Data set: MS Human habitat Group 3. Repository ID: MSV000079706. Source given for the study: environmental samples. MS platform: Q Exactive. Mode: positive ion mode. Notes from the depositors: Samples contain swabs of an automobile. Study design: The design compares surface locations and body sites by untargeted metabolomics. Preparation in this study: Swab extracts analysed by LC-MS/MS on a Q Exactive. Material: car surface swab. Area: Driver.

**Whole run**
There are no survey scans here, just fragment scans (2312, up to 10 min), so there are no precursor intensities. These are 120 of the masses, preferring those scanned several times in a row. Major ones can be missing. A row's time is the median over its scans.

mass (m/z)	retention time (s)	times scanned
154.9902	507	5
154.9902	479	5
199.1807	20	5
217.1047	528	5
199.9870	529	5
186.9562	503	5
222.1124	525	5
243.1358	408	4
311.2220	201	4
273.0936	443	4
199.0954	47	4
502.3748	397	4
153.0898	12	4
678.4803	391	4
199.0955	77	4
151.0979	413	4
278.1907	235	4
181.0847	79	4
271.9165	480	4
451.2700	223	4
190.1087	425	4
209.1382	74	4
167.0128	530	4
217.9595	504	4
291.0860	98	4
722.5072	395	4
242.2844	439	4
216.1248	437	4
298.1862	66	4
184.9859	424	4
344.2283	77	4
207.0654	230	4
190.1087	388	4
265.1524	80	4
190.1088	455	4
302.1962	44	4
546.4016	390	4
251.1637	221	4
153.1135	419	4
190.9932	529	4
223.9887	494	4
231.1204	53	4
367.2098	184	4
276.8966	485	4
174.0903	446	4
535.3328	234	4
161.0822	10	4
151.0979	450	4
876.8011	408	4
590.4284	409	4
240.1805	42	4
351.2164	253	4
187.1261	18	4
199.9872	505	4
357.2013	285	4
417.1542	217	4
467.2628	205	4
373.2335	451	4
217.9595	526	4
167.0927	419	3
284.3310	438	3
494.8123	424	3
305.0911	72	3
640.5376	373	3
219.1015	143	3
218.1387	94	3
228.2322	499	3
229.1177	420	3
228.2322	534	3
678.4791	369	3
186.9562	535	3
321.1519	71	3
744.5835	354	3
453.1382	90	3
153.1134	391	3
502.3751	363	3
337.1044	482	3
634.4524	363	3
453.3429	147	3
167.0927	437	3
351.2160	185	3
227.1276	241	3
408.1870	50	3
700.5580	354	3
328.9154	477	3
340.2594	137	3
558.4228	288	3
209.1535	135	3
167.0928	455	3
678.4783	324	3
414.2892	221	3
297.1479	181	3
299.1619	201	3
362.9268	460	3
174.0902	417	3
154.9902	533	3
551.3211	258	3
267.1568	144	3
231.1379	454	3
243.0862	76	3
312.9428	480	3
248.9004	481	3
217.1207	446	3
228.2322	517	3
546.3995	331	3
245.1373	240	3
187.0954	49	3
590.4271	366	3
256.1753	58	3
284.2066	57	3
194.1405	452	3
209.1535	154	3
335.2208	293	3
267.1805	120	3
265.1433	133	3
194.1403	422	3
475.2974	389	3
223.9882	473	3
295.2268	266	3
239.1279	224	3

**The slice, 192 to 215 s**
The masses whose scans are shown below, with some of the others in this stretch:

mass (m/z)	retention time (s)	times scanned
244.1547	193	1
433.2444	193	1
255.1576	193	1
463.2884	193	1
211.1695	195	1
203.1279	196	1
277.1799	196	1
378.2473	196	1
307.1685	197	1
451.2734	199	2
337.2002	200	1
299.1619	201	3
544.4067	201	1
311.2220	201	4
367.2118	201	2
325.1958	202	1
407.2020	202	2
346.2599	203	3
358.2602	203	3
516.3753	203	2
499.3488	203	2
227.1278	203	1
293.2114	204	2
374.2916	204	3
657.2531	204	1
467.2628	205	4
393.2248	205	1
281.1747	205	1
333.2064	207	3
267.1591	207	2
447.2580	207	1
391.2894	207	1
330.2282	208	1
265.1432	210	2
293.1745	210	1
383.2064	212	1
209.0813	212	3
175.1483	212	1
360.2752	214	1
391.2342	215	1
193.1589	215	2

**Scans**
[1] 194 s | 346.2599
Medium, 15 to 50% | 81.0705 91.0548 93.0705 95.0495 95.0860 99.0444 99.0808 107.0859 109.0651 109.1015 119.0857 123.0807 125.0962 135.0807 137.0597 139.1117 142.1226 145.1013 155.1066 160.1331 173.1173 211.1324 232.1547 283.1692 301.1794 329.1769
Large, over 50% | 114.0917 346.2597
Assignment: Ion formula probably C18H36NO5+. Confidence 0.61.
Peak assignments: 346.2597: C18H36NO5+ precursor; 232.1547: C11H22NO4+ (loss of C7H14O); 173.1173: C9H17O3+ (loss of C9H19NO2); 160.1331: C8H18NO2+ (loss of C10H18O3); 155.1066: C9H15O2+ (loss of C9H21NO3); 145.1013: C11H13+; 142.1226: C8H16NO+; 139.1117: C9H15O+; 137.0597: C8H9O2+; 135.0807: C9H11O+; 125.0962: C8H13O+; 123.0807: C8H11O+; 119.0857: C9H11+; 114.0917: C6H12NO+; 109.1015: C8H13+; 109.0651: C7H9O+; 107.0859: C8H11+; 99.0808: C6H11O+; 99.0444: C5H7O2+; 95.0860: C7H11+; 95.0495: C6H7O+; 93.0705: C7H9+; 91.0548: C7H7+; 81.0705: C6H9+

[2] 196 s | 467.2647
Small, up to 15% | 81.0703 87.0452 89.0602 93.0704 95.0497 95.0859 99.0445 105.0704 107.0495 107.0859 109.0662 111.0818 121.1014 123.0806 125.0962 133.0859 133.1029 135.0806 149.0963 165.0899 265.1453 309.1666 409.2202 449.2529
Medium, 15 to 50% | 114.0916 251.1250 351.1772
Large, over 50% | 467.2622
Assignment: Low-mass fragments fit 149.0963 C10H13O+, 135.0806 C9H11O+, 125.0962 C8H13O+, 123.0806 C8H11O+, 121.1014 C9H13+, 114.0916 C6H12NO+, 107.0859 C8H11+, 107.0495 C7H7O+, 105.0704 C8H9+, 99.0445 C5H7O2+, 95.0859 C7H11+, 95.0497 C6H7O+, 93.0704 C7H9+, 89.0602 C4H9O2+, 81.0703 C6H9+. Often a marker: 89.0602 (polyethylene glycol unit); isomers are possible.

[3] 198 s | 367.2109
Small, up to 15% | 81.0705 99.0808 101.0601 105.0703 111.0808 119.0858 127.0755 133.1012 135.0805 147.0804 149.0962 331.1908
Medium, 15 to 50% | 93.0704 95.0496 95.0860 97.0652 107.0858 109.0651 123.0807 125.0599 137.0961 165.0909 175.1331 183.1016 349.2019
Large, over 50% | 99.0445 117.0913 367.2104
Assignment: Ion formula probably C20H31O6+. A better scan would help confirm this. Confidence 0.89.
Peak assignments: 367.2104: C20H31O6+ precursor; 349.2019: C20H29O5+ (loss of H2O); 331.1908: C20H27O4+ (loss of 2 H2O); 183.1016: C10H15O3+ (loss of C10H16O3); 175.1331: C9H19O3+ (loss of C11H12O3); 165.0909: C10H13O2+; 149.0962: C10H13O+; 147.0804: C10H11O+; 137.0961: C9H13O+; 135.0805: C9H11O+; 127.0755: C7H11O2+; 125.0599: C7H9O2+; 123.0807: C8H11O+; 119.0858: C9H11+; 117.0913: C6H13O2+; 111.0808: C7H11O+; 109.0651: C7H9O+; 107.0858: C8H11+; 105.0703: C8H9+; 101.0601: C5H9O2+; 99.0808: C6H11O+; 99.0445: C5H7O2+; 97.0652: C6H9O+; 95.0860: C7H11+; 95.0496: C6H7O+; 93.0704: C7H9+; 81.0705: C6H9+

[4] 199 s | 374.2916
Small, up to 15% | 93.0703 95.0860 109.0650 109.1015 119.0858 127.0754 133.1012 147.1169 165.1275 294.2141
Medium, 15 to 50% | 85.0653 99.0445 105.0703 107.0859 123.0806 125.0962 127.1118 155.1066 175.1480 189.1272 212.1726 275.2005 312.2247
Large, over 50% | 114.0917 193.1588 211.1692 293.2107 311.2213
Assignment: Low-mass fragments fit 165.1275 C11H17O+, 147.1169 C11H15+, 127.1118 C8H15O+, 127.0754 C7H11O2+, 125.0962 C8H13O+, 123.0806 C8H11O+, 119.0858 C9H11+, 114.0917 C6H12NO+, 109.1015 C8H13+, 109.0650 C7H9O+, 107.0859 C8H11+, 105.0703 C8H9+, 99.0445 C5H7O2+, 95.0860 C7H11+, 93.0703 C7H9+, 85.0653 C5H9O+. Formula candidates: C20H40NO5+ 0.32.

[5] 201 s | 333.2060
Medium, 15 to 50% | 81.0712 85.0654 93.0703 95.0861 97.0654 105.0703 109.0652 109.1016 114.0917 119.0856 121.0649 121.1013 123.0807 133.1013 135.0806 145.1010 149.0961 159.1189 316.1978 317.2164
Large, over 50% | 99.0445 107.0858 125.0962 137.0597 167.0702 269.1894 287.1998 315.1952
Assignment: Precursor loses H2O to 315.1952, CH2O2 to 287.1998, CH2O2 + H2O to 269.1894. Low-mass fragments fit 149.0961 C10H13O+, 145.1010 C11H13+, 135.0806 C9H11O+, 125.0962 C8H13O+, 123.0807 C8H11O+, 121.1013 C9H13+, 121.0649 C8H9O+, 119.0856 C9H11+, 114.0917 C6H12NO+, 109.1016 C8H13+, 109.0652 C7H9O+, 107.0858 C8H11+, 105.0703 C8H9+, 99.0445 C5H7O2+, 97.0654 C6H9O+, 95.0861 C7H11+, 93.0703 C7H9+, 85.0654 C5H9O+.

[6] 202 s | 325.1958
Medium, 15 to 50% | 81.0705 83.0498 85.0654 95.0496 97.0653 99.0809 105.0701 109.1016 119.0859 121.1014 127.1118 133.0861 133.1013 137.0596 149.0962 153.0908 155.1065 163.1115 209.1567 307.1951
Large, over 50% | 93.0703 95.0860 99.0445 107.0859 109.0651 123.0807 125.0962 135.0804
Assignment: Low-mass fragments fit 149.0962 C10H13O+, 135.0804 C9H11O+, 127.1118 C8H15O+, 125.0962 C8H13O+, 123.0807 C8H11O+, 121.1014 C9H13+, 119.0859 C9H11+, 109.1016 C8H13+, 109.0651 C7H9O+, 107.0859 C8H11+, 105.0701 C8H9+, 99.0809 C6H11O+, 99.0445 C5H7O2+, 97.0653 C6H9O+, 95.0860 C7H11+, 95.0496 C6H7O+, 93.0703 C7H9+, 85.0654 C5H9O+, 83.0498 C5H7O+, 81.0705 C6H9+. Formula candidates: C13H29N2O7+ 0.09.

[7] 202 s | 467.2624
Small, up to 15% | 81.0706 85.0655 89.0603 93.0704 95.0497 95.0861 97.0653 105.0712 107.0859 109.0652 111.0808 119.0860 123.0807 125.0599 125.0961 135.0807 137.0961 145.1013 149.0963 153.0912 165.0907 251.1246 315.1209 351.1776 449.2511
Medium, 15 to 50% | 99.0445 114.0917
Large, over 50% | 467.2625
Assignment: Ion formula probably C23H40NaO8+. A better scan would help confirm this. Confidence 0.73.
Peak assignments: 467.2625: C23H40NaO8+ precursor; 449.2511: C23H38NaO7+ (loss of H2O); 351.1776: C17H28NaO6+ (loss of C6H12O2); 251.1246: C12H20NaO4+; 165.0907: C10H13O2+; 153.0912: C9H13O2+; 149.0963: C10H13O+; 145.1013: C11H13+; 137.0961: C9H13O+; 135.0807: C9H11O+; 125.0961: C8H13O+; 125.0599: C7H9O2+; 123.0807: C8H11O+; 119.0860: C9H11+; 111.0808: C7H11O+; 109.0652: C7H9O+; 107.0859: C8H11+; 99.0445: C5H7O2+; 97.0653: C6H9O+; 95.0861: C7H11+; 95.0497: C6H7O+; 93.0704: C7H9+; 89.0603: C4H9O2+; 85.0655: C5H9O+; 81.0706: C6H9+

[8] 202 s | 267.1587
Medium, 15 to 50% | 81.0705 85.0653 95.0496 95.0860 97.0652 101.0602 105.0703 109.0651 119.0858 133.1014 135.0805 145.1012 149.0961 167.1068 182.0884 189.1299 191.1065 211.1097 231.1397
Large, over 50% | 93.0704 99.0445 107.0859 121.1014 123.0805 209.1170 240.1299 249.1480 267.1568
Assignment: Precursor loses H2O to 249.1480, C6H10O4 to 121.1014. Low-mass fragments fit 149.0961 C10H13O+, 145.1012 C11H13+, 135.0805 C9H11O+, 123.0805 C8H11O+, 121.1014 C9H13+, 119.0858 C9H11+, 109.0651 C7H9O+, 107.0859 C8H11+, 105.0703 C8H9+, 101.0602 C5H9O2+, 99.0445 C5H7O2+, 97.0652 C6H9O+, 95.0860 C7H11+, 95.0496 C6H7O+, 93.0704 C7H9+, 85.0653 C5H9O+, 81.0705 C6H9+.

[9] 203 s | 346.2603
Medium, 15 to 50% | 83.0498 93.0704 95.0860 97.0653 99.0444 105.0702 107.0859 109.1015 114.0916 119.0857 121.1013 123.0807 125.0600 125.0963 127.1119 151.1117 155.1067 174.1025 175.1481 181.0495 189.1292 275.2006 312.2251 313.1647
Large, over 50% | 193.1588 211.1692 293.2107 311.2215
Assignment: C18H36NO5+; most likely C18H32O5 as [M+NH4]+. No structure assigned. Confidence 0.89.
Peak assignments: 311.2215: C18H31O4+ (loss of H2O + NH3); 293.2107: C18H29O3+ (loss of 2 H2O + NH3); 275.2006: C18H27O2+; 211.1692: C13H23O2+ (loss of C5H13NO3); 175.1481: C13H19+; 155.1067: C9H15O2+ (loss of C9H21NO3); 151.1117: C10H15O+; 127.1119: C8H15O+; 125.0963: C8H13O+; 125.0600: C7H9O2+; 123.0807: C8H11O+; 121.1013: C9H13+; 119.0857: C9H11+; 109.1015: C8H13+; 107.0859: C8H11+; 105.0702: C8H9+; 99.0444: C5H7O2+; 97.0653: C6H9O+; 95.0860: C7H11+; 93.0704: C7H9+; 83.0498: C5H7O+

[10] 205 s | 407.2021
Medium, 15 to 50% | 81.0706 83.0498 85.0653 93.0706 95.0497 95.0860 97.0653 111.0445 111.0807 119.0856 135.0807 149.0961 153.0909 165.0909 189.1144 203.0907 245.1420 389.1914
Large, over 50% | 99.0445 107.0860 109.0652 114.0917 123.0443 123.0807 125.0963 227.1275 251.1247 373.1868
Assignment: Precursor loses H2O to 389.1914. Low-mass fragments fit 149.0961 C10H13O+, 135.0807 C9H11O+, 125.0963 C8H13O+, 123.0807 C8H11O+, 123.0443 C7H7O2+, 119.0856 C9H11+, 114.0917 C6H12NO+, 111.0807 C7H11O+, 111.0445 C6H7O2+, 109.0652 C7H9O+, 107.0860 C8H11+, 99.0445 C5H7O2+, 97.0653 C6H9O+, 95.0860 C7H11+, 95.0497 C6H7O+, 93.0706 C7H9+, 85.0653 C5H9O+, 83.0498 C5H7O+, 81.0706 C6H9+.

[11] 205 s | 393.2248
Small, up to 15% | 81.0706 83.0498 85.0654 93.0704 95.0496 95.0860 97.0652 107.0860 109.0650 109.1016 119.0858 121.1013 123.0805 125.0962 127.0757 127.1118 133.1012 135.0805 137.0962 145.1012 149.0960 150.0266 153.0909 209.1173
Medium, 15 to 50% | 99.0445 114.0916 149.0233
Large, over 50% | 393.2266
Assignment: Low-mass fragments fit 145.1012 C11H13+, 137.0962 C9H13O+, 135.0805 C9H11O+, 127.1118 C8H15O+, 127.0757 C7H11O2+, 125.0962 C8H13O+, 123.0805 C8H11O+, 121.1013 C9H13+, 119.0858 C9H11+, 114.0916 C6H12NO+, 109.1016 C8H13+, 109.0650 C7H9O+, 107.0860 C8H11+, 99.0445 C5H7O2+, 97.0652 C6H9O+, 95.0860 C7H11+, 95.0496 C6H7O+, 93.0704 C7H9+, 85.0654 C5H9O+, 83.0498 C5H7O+, 81.0706 C6H9+.

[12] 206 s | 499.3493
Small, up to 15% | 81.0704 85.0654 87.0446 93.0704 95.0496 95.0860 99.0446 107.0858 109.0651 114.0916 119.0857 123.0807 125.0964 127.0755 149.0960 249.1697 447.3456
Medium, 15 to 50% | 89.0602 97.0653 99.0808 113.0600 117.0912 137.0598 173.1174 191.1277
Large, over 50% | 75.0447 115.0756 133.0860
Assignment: C24H51O10+; most likely C24H50O10 as [M+H]+. No structure assigned. Confidence 0.87.
Peak assignments: 249.1697: C12H25O5+; 191.1277: C9H19O4+; 173.1174: C9H17O3+; 149.0960: C10H13O+; 137.0598: C8H9O2+; 127.0755: C7H11O2+; 125.0964: C8H13O+; 123.0807: C8H11O+; 119.0857: C9H11+; 117.0912: C6H13O2+; 115.0756: C6H11O2+; 113.0600: C6H9O2+; 109.0651: C7H9O+; 107.0858: C8H11+; 99.0808: C6H11O+; 99.0446: C5H7O2+; 97.0653: C6H9O+; 95.0860: C7H11+; 95.0496: C6H7O+; 93.0704: C7H9+; 89.0602: C4H9O2+; 87.0446: C4H7O2+; 85.0654: C5H9O+; 81.0704: C6H9+; 75.0447: C3H7O2+

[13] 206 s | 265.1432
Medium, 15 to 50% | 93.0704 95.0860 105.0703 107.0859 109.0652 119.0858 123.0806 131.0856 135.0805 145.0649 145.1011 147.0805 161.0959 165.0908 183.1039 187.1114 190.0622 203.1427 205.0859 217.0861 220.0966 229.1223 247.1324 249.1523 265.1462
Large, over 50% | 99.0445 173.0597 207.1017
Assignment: The ion is C15H21O4+. A better scan would help confirm this. Confidence 0.92.
Peak assignments: 265.1462: C15H21O4+ precursor; 247.1324: C15H19O3+ (loss of H2O); 229.1223: C15H17O2+ (loss of 2 H2O); 217.0861: C13H13O3+; 207.1017: C12H15O3+ (loss of C3H6O); 205.0859: C12H13O3+ (loss of C3H8O); 203.1427: C14H19O+ (loss of CH2O3); 190.0622: C11H10O3+•; 187.1114: C13H15O+ (loss of C2H6O3); 165.0908: C10H13O2+ (loss of C5H8O2); 161.0959: C11H13O+ (loss of C4H8O3); 147.0805: C10H11O+ (loss of C5H10O3); 145.1011: C11H13+ (loss of C4H8O4); 145.0649: C10H9O+ (loss of C5H12O3); 135.0805: C9H11O+ (loss of C6H10O3); 131.0856: C10H11+ (loss of C5H10O4); 123.0806: C8H11O+ (loss of C7H10O3); 119.0858: C9H11+ (loss of C6H10O4); 109.0652: C7H9O+ (loss of C8H12O3); 107.0859: C8H11+ (loss of C7H10O4); 105.0703: C8H9+ (loss of C7H12O4); 99.0445: C5H7O2+ (loss of C10H14O2); 95.0860: C7H11+ (loss of C8H10O4); 93.0704: C7H9+ (loss of C8H12O4)

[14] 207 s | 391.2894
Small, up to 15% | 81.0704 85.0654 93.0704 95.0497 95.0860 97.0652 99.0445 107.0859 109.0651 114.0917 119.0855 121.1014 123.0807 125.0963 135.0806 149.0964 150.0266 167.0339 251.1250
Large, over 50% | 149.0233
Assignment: Low-mass fragments fit 125.0963 C8H13O+, 109.0651 C7H9O+, 99.0445 C5H7O2+.

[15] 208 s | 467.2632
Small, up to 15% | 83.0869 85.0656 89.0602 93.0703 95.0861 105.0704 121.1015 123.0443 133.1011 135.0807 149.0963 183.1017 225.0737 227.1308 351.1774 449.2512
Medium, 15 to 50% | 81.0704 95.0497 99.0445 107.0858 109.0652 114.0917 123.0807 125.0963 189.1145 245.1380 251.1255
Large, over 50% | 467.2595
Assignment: Ion formula probably C23H40NaO8+. A better scan would help confirm this. Confidence 0.62.
Peak assignments: 467.2595: C23H40NaO8+ precursor; 449.2512: C23H38NaO7+ (loss of H2O); 351.1774: C17H28NaO6+ (loss of C6H12O2); 251.1255: C12H20NaO4+; 245.1380: C12H21O5+; 225.0737: C9H14NaO5+; 183.1017: C10H15O3+; 149.0963: C10H13O+; 135.0807: C9H11O+; 125.0963: C8H13O+; 123.0807: C8H11O+; 123.0443: C7H7O2+; 121.1015: C9H13+; 109.0652: C7H9O+; 107.0858: C8H11+; 105.0704: C8H9+; 99.0445: C5H7O2+; 95.0861: C7H11+; 95.0497: C6H7O+; 93.0703: C7H9+; 89.0602: C4H9O2+; 85.0656: C5H9O+; 81.0704: C6H9+

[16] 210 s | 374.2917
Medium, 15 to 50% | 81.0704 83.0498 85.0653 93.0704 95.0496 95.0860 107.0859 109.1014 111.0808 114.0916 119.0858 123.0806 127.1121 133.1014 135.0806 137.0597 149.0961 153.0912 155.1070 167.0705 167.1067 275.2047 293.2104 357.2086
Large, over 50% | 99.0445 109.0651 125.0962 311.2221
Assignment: Ion formula probably C20H40NO5+. A better scan would help confirm this. Confidence 0.65.
Peak assignments: 311.2221: C18H31O4+; 293.2104: C18H29O3+; 167.1067: C10H15O2+; 167.0705: C9H11O3+; 155.1070: C9H15O2+; 153.0912: C9H13O2+; 149.0961: C10H13O+; 137.0597: C8H9O2+; 135.0806: C9H11O+; 127.1121: C8H15O+; 125.0962: C8H13O+; 123.0806: C8H11O+; 119.0858: C9H11+; 114.0916: C6H12NO+; 111.0808: C7H11O+; 109.1014: C8H13+; 109.0651: C7H9O+; 107.0859: C8H11+; 99.0445: C5H7O2+; 95.0860: C7H11+; 95.0496: C6H7O+; 93.0704: C7H9+; 85.0653: C5H9O+; 83.0498: C5H7O+; 81.0704: C6H9+

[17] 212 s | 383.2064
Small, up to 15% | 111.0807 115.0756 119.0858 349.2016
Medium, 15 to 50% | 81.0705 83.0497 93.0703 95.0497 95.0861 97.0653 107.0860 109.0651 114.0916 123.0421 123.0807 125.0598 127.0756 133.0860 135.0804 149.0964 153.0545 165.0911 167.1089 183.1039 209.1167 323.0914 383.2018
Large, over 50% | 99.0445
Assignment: Ion formula probably C20H31O7+. This ion alone may not settle the call. Confidence 0.70.
Peak assignments: 209.1167: C12H17O3+ (loss of C8H14O4); 165.0911: C10H13O2+; 153.0545: C8H9O3+; 149.0964: C10H13O+; 135.0804: C9H11O+; 127.0756: C7H11O2+; 125.0598: C7H9O2+; 123.0807: C8H11O+; 119.0858: C9H11+; 115.0756: C6H11O2+; 111.0807: C7H11O+; 109.0651: C7H9O+; 107.0860: C8H11+; 99.0445: C5H7O2+; 97.0653: C6H9O+; 95.0861: C7H11+; 95.0497: C6H7O+; 93.0703: C7H9+; 83.0497: C5H7O+; 81.0705: C6H9+

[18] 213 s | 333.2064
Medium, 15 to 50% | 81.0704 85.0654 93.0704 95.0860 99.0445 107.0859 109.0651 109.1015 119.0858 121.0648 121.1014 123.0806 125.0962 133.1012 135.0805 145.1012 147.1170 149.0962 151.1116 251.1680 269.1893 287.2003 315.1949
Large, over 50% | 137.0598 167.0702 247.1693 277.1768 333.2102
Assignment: Precursor loses CH2O2 to 287.2003. Low-mass fragments fit 149.0962 C10H13O+, 147.1170 C11H15+, 145.1012 C11H13+, 135.0805 C9H11O+, 125.0962 C8H13O+, 123.0806 C8H11O+, 121.1014 C9H13+, 121.0648 C8H9O+, 119.0858 C9H11+, 109.1015 C8H13+, 109.0651 C7H9O+, 107.0859 C8H11+, 99.0445 C5H7O2+, 95.0860 C7H11+, 93.0704 C7H9+, 85.0654 C5H9O+, 81.0704 C6H9+.

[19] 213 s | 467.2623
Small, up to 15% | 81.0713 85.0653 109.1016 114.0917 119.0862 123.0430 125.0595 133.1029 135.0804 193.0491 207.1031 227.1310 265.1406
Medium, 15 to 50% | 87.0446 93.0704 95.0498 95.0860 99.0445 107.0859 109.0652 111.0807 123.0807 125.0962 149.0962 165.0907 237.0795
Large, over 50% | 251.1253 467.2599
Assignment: Low-mass fragments fit 149.0962 C10H13O+, 135.0804 C9H11O+, 125.0962 C8H13O+, 123.0807 C8H11O+, 119.0862 C9H11+, 114.0917 C6H12NO+, 111.0807 C7H11O+, 109.1016 C8H13+, 109.0652 C7H9O+, 107.0859 C8H11+, 99.0445 C5H7O2+, 95.0860 C7H11+, 95.0498 C6H7O+, 93.0704 C7H9+, 87.0446 C4H7O2+, 85.0653 C5H9O+.

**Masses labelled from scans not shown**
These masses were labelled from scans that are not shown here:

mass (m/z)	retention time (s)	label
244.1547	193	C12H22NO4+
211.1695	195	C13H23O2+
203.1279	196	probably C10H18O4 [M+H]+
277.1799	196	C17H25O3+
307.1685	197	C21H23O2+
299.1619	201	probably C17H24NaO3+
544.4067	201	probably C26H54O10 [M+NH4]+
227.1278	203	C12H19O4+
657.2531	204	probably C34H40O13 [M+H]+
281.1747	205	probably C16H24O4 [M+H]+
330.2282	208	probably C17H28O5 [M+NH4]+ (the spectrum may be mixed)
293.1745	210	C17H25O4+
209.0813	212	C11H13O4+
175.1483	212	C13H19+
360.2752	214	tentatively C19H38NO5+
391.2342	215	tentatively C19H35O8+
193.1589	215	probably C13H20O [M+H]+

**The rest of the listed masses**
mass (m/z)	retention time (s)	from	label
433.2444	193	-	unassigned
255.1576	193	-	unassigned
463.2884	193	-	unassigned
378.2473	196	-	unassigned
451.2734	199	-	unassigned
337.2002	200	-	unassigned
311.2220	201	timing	probably [M+H-H2O]+ of the molecule that gives 346.2599 (C18H32O5)
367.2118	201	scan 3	tentatively C20H31O6+
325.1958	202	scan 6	unassigned
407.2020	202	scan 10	unassigned
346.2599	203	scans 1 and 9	probably C18H32O5 [M+NH4]+
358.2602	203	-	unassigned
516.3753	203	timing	probably [M+NH4]+ of the molecule that gives 499.3488 (C24H50O10)
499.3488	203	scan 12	probably C24H50O10 [M+H]+
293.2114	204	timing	probably [M+H-2H2O]+ of the molecule that gives 346.2599 (C18H32O5)
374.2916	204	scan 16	tentatively C20H40NO5+
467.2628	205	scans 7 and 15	tentatively C23H40NaO8+
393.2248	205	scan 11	unassigned
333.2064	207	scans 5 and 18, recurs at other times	unassigned (perhaps background, or a peak's tail)
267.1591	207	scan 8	unassigned
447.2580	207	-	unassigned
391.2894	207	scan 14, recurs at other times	unassigned (perhaps background, or a peak's tail)
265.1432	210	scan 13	probably C15H21O4+
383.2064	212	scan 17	tentatively C20H31O7+

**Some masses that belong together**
- At 203 s, 3 masses probably come from one molecule, C18H32O5: 346.2599 [M+NH4]+, 311.2220 [M+H-H2O]+ and 293.2114 [M+H-2H2O]+.
- At 203 s, 2 masses probably come from one molecule, C24H50O10: 499.3488 [M+H]+ and 516.3753 [M+NH4]+.